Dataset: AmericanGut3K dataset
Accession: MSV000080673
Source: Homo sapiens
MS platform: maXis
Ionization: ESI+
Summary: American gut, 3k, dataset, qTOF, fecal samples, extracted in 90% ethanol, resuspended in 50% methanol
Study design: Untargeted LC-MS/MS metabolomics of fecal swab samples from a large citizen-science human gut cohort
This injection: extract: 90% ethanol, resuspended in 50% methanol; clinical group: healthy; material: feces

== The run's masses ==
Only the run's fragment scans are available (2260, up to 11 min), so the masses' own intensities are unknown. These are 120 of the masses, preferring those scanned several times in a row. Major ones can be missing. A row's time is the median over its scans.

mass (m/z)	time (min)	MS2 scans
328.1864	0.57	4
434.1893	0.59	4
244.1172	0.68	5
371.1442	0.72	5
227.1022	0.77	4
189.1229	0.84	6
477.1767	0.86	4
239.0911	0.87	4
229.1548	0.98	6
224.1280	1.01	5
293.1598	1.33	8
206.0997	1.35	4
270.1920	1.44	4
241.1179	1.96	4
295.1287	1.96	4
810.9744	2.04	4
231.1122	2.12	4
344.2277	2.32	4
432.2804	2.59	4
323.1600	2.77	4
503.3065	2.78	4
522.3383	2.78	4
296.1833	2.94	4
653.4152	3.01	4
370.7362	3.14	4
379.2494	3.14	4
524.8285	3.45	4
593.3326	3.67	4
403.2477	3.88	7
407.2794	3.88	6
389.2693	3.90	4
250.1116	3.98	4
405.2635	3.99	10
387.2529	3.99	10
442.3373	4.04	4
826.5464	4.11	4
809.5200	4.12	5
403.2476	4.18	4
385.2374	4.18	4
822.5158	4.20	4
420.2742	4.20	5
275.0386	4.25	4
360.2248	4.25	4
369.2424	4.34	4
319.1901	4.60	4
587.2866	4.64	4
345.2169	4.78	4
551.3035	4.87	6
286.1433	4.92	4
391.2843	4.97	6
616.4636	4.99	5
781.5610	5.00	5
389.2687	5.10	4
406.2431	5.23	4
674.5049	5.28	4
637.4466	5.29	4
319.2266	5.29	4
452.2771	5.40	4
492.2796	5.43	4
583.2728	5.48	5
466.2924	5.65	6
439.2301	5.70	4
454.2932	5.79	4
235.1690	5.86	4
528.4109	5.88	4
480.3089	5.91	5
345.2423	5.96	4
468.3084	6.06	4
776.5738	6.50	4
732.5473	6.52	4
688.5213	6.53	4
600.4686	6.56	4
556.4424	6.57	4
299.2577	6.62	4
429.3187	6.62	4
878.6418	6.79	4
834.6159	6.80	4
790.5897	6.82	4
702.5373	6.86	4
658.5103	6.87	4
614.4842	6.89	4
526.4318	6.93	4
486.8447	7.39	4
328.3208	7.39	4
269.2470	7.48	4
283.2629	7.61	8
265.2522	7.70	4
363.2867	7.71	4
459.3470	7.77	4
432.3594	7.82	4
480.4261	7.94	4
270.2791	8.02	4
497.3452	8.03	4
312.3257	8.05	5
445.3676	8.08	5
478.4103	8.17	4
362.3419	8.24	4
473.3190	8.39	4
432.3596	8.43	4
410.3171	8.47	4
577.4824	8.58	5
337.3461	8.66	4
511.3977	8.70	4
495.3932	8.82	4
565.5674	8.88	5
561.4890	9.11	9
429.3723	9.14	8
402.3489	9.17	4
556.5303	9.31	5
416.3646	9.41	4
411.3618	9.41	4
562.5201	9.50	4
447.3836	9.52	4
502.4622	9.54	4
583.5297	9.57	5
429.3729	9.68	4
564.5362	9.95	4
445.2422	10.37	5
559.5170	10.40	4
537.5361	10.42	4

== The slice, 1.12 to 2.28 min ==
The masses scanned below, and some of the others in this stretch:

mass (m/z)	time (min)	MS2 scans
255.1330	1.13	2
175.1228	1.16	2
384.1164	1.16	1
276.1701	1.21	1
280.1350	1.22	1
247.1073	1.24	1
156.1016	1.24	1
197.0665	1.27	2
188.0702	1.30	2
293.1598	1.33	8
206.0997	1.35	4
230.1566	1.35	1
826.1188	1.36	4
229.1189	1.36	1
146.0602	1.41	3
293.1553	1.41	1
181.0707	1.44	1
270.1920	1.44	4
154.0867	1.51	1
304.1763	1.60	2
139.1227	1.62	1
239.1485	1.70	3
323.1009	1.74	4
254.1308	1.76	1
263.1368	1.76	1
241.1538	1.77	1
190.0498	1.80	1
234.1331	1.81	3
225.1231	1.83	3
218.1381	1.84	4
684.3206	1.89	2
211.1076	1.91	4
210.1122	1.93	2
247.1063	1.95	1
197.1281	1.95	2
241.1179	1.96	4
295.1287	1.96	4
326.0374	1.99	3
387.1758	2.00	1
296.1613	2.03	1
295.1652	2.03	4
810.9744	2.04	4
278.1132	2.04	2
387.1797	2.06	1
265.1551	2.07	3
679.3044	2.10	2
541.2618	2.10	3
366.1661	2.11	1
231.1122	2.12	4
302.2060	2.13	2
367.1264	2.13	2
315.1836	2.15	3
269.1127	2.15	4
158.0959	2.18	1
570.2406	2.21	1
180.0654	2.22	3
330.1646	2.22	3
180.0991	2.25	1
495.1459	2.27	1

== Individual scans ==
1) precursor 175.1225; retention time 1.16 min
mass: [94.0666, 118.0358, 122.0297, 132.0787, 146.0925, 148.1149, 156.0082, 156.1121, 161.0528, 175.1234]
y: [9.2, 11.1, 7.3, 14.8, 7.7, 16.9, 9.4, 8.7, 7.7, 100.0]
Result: Composition C11H15N2+; not identified further. Possibly formed in the source.

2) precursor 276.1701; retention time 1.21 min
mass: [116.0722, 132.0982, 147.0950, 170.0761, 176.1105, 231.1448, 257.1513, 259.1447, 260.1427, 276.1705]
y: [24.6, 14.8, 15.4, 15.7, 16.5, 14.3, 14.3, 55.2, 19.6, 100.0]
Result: Best ion formula, uncertain: C15H22N3O2+.

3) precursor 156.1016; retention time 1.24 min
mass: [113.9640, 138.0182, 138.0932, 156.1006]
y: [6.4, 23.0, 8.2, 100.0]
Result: Composition C8H14NO2+; not identified further.

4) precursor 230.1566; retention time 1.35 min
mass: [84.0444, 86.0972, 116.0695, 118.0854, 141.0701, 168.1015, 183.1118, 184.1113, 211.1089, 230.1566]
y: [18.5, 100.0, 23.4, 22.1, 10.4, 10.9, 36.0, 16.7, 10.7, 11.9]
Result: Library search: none. Formula: undetermined. Low-mass fragments fit 84.0444 C4H6NO+.

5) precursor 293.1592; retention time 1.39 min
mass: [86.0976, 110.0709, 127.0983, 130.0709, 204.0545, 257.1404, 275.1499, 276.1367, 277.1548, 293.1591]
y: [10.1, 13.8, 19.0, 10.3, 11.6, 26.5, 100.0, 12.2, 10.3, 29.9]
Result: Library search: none. Candidate ion formulas, none certain: C14H21N4O3+ 0.34. Low-mass fragments fit 110.0709 C5H8N3+.

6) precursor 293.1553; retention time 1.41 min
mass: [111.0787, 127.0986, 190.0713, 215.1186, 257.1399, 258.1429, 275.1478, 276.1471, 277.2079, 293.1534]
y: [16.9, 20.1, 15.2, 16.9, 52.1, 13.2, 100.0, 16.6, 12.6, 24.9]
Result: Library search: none. Formula: undetermined.

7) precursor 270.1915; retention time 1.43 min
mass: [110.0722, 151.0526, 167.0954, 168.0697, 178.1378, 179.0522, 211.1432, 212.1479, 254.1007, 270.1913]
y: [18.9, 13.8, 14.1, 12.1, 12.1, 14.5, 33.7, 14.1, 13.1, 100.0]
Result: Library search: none. Formula: undetermined.

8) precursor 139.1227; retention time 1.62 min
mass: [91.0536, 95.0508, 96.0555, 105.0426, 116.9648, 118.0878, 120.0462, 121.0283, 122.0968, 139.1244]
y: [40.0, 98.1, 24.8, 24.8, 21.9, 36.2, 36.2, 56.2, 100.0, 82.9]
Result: Ion C8H15N2+, likely [M+H]+ of C8H14N2; structure open.

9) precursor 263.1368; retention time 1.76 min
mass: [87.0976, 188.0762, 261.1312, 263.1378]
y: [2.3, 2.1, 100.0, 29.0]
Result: Best ion formula, uncertain: C12H20N2NaO3+. Another ion of the same compound would help confirm this.

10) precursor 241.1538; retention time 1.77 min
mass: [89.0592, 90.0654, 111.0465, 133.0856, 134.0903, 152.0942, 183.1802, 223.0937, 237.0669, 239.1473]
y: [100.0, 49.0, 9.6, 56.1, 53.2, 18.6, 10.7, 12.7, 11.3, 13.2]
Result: Best ion formula, uncertain: C12H21N2O3+. This scan alone may not settle the call.
Assigned peaks: 152.0942 C8H12N2O+•

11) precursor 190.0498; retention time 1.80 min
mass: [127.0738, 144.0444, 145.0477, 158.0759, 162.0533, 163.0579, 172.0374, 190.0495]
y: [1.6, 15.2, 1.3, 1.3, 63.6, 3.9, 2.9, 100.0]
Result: Composition C10H8NO3+; not identified further. This scan alone may not settle the call.

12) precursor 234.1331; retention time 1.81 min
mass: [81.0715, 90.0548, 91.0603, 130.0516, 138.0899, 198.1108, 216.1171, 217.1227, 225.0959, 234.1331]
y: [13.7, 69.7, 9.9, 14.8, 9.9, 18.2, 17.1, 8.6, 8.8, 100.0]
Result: Composition C10H20NO5+; not identified further.

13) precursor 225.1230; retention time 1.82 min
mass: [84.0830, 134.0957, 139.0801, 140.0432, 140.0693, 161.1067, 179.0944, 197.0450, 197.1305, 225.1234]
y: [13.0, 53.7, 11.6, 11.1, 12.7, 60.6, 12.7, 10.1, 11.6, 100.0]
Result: Ion C11H17N2O3+, likely [M+H]+ of C11H16N2O3; structure open.

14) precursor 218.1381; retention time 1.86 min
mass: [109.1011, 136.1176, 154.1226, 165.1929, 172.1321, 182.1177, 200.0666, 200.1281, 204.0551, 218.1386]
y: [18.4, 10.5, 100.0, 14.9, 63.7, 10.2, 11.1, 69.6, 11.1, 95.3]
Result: Composition C10H20NO4+; not identified further. Class: Carboxylic acids and derivatives.
Assigned peaks: 218.1386 C10H20NO4+ precursor; 200.1281 C10H18NO3+ (H2O lost); 182.1177 C10H16NO2+ (2 H2O lost); 172.1321 C9H18NO2+ (CH2O2 lost); 154.1226 C9H16NO+ (CH2O2 + H2O lost); 109.1011 C8H13+

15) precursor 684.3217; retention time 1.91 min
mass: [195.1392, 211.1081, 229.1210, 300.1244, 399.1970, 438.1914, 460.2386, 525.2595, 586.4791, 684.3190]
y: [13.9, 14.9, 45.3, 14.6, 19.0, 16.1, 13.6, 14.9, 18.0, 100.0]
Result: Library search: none. Formula: undetermined.

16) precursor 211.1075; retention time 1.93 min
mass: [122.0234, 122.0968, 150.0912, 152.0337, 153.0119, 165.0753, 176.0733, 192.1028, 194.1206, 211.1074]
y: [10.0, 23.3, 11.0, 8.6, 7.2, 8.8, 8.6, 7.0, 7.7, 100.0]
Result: Best ion formula, uncertain: C10H15N2O3+.

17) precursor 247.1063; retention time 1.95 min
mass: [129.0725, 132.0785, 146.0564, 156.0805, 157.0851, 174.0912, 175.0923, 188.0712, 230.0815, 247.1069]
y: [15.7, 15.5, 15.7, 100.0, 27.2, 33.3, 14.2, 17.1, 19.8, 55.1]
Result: Best ion formula, uncertain: C13H15N2O3+. This scan alone may not settle the call.
Assigned peaks: 247.1069 C13H15N2O3+ precursor; 230.0815 C13H12NO3+ (NH3 lost); 188.0712 C11H10NO2+ (C2H5NO lost); 174.0912 C11H12NO+ (C2H3NO2 lost); 156.0805 C11H10N+ (C2H5NO3 lost)

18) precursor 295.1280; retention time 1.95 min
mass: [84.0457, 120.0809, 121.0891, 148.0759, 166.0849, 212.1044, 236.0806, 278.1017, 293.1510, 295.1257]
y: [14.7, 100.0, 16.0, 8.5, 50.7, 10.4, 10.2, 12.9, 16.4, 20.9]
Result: Tentatively Glutamylphenylalanine, NC(CCC(=O)NC(Cc1ccccc1)C(=O)O)C(=O)O (C14H18N2O5, [M+H]+).
Assigned peaks: 295.1257 C14H19N2O5+ precursor; 278.1017 C14H16NO5+ (NH3 lost); 212.1044 C11H16O4+•; 148.0759 C9H10NO+; 121.0891 C8H11N+•; 120.0809 C8H10N+
Structure candidates for C14H18N2O5 [M+H]+, most likely first: Glutamylphenylalanine, NC(CCC(=O)NC(Cc1ccccc1)C(=O)O)C(=O)O: 0.58; other: 0.42

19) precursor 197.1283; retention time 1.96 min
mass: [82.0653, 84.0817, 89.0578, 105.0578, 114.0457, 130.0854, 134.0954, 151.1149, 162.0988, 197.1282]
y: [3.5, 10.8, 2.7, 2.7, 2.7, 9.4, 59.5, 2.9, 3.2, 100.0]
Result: Ion C10H17N2O2+, likely [M+H]+ of C10H16N2O2; structure open. This scan alone may not settle the call.
Assigned peaks: 197.1282 C10H17N2O2+ precursor; 134.0954 C9H12N+ (CH5NO2 lost); 130.0854 C6H12NO2+ (C4H5N lost); 82.0653 C5H8N+
Structure candidates for C10H16N2O2 [M+H]+, most likely first: alpha-Amino-1H-pyrrole-1-hexanoic acid, NC(CCCCn1cccc1)C(=O)O: 0.33; other: 0.67

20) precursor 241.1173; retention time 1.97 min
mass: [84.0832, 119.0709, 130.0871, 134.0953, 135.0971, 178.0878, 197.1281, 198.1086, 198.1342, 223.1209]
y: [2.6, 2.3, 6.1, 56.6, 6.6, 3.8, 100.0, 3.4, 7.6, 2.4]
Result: Best ion formula, uncertain: C11H17N2O4+. This scan alone may not settle the call.
Assigned peaks: 197.1281 C10H17N2O2+ (CO2 lost); 134.0953 C9H12N+

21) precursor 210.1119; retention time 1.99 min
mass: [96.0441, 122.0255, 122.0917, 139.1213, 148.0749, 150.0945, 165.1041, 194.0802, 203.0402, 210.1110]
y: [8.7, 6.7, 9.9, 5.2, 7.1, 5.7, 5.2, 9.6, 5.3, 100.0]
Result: Best ion formula, uncertain: C11H16NO3+.

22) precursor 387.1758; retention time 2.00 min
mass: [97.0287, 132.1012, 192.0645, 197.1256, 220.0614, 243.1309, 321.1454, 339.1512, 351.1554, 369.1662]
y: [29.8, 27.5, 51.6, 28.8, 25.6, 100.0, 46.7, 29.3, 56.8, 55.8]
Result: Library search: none. Formula: undetermined. Neutral losses: 2 H2O to 351.1554. Low-mass fragments fit 97.0287 C5H5O2+.

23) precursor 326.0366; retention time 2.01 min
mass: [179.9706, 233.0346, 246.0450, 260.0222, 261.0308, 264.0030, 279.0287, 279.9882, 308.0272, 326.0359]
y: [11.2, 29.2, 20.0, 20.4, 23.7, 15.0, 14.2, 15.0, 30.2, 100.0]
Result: [M+H]+ of C11H11N5O3S2, probably Urothion, CSc1c(C(O)CO)sc2nc3nc(N)[nH]c(=O)c3nc12.

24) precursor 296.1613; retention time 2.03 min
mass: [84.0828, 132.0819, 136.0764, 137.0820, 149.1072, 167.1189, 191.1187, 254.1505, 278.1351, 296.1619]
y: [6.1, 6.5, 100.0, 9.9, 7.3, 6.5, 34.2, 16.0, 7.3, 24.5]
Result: Composition C14H22N3O4+; not identified further. This scan alone may not settle the call.

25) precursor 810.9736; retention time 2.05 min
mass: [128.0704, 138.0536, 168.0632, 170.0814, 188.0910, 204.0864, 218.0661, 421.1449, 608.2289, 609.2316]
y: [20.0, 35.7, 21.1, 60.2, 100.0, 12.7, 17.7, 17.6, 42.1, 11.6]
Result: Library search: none. Formula: undetermined. Low-mass fragments fit 170.0814 C8H12NO3+, 128.0704 C6H10NO2+.

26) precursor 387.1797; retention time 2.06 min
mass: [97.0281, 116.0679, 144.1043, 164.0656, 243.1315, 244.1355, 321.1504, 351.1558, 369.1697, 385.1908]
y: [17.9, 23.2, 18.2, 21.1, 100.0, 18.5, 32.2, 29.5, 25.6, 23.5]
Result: Best ion formula, uncertain: C22H27O6+. Some main peaks are unassigned, so the spectrum may be mixed.

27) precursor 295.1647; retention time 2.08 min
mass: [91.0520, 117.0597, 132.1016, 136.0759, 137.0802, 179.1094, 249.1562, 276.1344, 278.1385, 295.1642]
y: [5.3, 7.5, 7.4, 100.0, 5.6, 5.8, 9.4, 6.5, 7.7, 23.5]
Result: [M+H]+ of C15H22N2O4; a weak lead is H-Tyr-Leu-OH, CC(C)CC(NC(=O)C(N)Cc1ccc(O)cc1)C(=O)O or something close to it. Class: Carboxylic acids and derivatives.
Assigned peaks: 295.1642 C15H23N2O4+ precursor; 278.1385 C15H20NO4+ (NH3 lost); 136.0759 C8H10NO+; 132.1016 C6H14NO2+
Structure candidates for C15H22N2O4 [M+H]+, most likely first: H-Tyr-Leu-OH, CC(C)CC(NC(=O)C(N)Cc1ccc(O)cc1)C(=O)O: 0.20; H-Tyr-Ile-OH, CCC(C)C(NC(=O)C(N)Cc1ccc(O)cc1)C(=O)O: 0.05; other: 0.75

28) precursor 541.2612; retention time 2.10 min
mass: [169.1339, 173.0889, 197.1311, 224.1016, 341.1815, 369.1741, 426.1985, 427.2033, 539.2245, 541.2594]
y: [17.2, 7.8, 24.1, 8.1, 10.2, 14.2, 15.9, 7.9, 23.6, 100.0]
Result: Best ion formula, uncertain: C22H46KO12+. Another ion of the same compound would help confirm this.

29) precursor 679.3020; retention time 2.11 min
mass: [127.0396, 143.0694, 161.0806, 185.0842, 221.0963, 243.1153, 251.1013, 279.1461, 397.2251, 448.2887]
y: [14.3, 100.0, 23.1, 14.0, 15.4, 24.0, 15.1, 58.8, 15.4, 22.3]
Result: Best ion formula, uncertain: C27H51O19+. This scan alone may not settle the call.

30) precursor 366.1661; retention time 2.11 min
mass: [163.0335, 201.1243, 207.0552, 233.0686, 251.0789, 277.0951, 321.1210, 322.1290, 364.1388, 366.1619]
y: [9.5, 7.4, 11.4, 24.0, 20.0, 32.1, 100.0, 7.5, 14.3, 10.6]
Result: Ion C17H24N3O6+, likely [M+H]+ of C17H23N3O6; structure open. This scan alone may not settle the call.
Assigned peaks: 366.1619 C17H24N3O6+ precursor; 322.1290 C16H20NO6+ (CH4N2 lost); 321.1210 C16H19NO6+•; 277.0951 C14H15NO5+•; 251.0789 C12H13NO5+•; 233.0686 C12H11NO4+•
Structure candidates for C17H23N3O6 [M+H]+, most likely first: Glu-Phe-Ala, CC(NC(=O)C(Cc1ccccc1)NC(=O)C(N)CCC(=O)O)C(=O)O: 0.14; Phe-Glu-Ala, CC(NC(=O)C(CCC(=O)O)NC(=O)C(N)Cc1ccccc1)C(=O)O: 0.05; COC(=O)CNC(=O)C(Cc1ccccc1)NC(=O)C(N)CCC(=O)O (in silico): 0.03; other: 0.78

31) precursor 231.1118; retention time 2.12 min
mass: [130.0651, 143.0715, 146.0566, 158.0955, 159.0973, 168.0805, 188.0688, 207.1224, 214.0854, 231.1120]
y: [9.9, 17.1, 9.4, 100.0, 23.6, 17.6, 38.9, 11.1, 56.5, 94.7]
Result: [M+H]+ of C13H14N2O2, probably Tetrahydroharman-3-carboxylic acid, CC1NC(C(=O)O)Cc2c1[nH]c1ccccc21. This scan alone may not settle the call.
Assigned peaks: 231.1120 C13H15N2O2+ precursor; 214.0854 C13H12NO2+ (NH3 lost); 168.0805 C12H10N+ (CH5NO2 lost); 158.0955 C11H12N+ (C2H3NO2 lost); 130.0651 C9H8N+ indolylmethyl (quinolinium)
Structure candidates for C13H14N2O2 [M+H]+, most likely first: Tetrahydroharman-3-carboxylic acid, CC1NC(C(=O)O)Cc2c1[nH]c1ccccc21: 0.78; other: 0.22

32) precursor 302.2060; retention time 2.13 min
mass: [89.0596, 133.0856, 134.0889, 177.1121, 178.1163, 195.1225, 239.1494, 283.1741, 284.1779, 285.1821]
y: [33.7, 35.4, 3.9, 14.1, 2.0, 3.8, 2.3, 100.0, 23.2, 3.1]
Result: Reads as magnesium adduct ion (MgC16H31O2Na+).

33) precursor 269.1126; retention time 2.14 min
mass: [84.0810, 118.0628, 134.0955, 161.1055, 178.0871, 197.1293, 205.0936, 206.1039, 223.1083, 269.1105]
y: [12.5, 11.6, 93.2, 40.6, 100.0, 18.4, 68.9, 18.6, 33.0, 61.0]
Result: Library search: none. Formula: undetermined. Low-mass fragments fit 134.0955 C9H12N+, 84.0810 C5H10N+.

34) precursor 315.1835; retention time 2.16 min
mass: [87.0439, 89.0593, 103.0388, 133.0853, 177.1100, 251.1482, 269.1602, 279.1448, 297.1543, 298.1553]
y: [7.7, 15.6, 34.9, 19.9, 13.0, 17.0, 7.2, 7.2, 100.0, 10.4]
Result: Reads as magnesium adduct ion (MgC15H31O3S+).

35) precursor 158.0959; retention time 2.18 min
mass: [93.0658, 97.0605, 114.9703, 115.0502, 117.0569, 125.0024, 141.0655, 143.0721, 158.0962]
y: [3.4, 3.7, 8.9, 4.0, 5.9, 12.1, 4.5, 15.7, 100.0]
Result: Ion C11H12N+, likely [M+H]+ of C11H11N; structure open.

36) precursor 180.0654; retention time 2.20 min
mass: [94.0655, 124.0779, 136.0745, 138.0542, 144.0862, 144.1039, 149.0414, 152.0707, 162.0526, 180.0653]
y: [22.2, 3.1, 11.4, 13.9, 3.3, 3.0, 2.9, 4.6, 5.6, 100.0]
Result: [M+H]+ of C9H9NO3; a weak lead is 4-Acetamidobenzoic acid, CC(=O)Nc1ccc(C(=O)O)cc1 or something close to it.
Assigned peaks: 180.0653 C9H10NO3+ precursor; 152.0707 C8H10NO2+ (CO lost); 138.0542 C7H8NO2+ (C2H2O lost); 136.0745 C8H10NO+ (CO2 lost); 94.0655 C6H8N+ (C3H2O3 lost)
Structure candidates for C9H9NO3 [M+H]+, most likely first: 4-Acetamidobenzoic acid, CC(=O)Nc1ccc(C(=O)O)cc1: 0.47; 3-acetamidobenzoic acid, CC(=O)Nc1cccc(C(=O)O)c1: 0.03; other: 0.50

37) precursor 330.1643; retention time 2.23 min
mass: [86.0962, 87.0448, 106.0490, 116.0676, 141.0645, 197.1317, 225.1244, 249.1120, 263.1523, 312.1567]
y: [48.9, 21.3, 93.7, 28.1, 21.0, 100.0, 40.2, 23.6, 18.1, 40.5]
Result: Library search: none. Formula: undetermined. Low-mass fragments fit 106.0490 C3H8NO3+, 86.0962 C5H12N+.

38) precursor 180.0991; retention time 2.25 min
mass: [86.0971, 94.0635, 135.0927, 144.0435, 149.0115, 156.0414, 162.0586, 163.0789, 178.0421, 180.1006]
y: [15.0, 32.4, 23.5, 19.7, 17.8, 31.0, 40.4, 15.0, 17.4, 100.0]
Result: Best ion formula, uncertain: C8H15NNaO2+. This scan alone may not settle the call.

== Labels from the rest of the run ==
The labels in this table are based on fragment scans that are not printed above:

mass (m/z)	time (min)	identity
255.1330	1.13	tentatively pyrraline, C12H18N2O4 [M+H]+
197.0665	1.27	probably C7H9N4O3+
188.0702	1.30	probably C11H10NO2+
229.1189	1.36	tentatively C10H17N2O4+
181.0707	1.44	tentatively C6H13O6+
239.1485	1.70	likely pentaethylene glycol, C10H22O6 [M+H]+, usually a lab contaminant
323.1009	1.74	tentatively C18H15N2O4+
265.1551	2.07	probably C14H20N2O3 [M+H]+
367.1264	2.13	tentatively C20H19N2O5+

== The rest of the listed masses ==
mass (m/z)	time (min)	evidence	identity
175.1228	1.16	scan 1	probably C11H15N2+
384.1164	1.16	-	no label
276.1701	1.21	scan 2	tentatively C15H22N3O2+
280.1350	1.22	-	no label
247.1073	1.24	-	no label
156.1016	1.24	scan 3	probably C8H14NO2+
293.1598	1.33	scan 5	no label
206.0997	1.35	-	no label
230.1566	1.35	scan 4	no label
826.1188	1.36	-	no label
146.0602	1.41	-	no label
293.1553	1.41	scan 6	no label
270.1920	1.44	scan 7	no label
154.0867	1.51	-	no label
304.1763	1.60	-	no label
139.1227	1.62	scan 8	probably C8H14N2 [M+H]+
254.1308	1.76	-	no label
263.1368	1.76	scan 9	tentatively C12H20N2NaO3+
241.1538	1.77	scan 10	tentatively C12H21N2O3+
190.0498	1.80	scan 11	probably C10H8NO3+
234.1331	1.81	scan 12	probably C10H20NO5+
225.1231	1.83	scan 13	probably C11H16N2O3 [M+H]+
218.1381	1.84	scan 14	C10H20NO4+
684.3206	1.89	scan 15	no label
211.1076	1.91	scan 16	tentatively C10H15N2O3+
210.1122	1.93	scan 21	tentatively C11H16NO3+
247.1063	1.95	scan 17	tentatively C13H15N2O3+
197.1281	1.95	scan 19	probably C10H16N2O2 [M+H]+
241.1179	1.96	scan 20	tentatively C11H17N2O4+
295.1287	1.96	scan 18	tentatively Glutamylphenylalanine, C14H18N2O5 [M+H]+
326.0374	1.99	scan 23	likely Urothion, C11H11N5O3S2 [M+H]+
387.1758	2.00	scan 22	no label
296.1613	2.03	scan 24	probably C14H22N3O4+
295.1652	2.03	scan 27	tentatively H-Tyr-Leu-OH or an isomer, C15H22N2O4 [M+H]+
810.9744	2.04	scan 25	no label
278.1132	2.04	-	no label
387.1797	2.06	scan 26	tentatively C22H27O6+ (the spectrum may be mixed)
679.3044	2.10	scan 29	tentatively C27H51O19+
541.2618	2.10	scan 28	tentatively C22H46KO12+
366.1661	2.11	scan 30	probably C17H23N3O6 [M+H]+
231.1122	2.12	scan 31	likely Tetrahydroharman-3-carboxylic acid, C13H14N2O2 [M+H]+
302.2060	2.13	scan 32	probably a magnesium adduct ion
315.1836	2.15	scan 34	probably a magnesium adduct ion
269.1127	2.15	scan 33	no label
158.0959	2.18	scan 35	probably C11H11N [M+H]+
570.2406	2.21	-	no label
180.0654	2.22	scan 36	tentatively 4-Acetamidobenzoic acid or an isomer, C9H9NO3 [M+H]+
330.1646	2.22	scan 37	no label
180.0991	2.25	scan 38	tentatively C8H15NNaO2+
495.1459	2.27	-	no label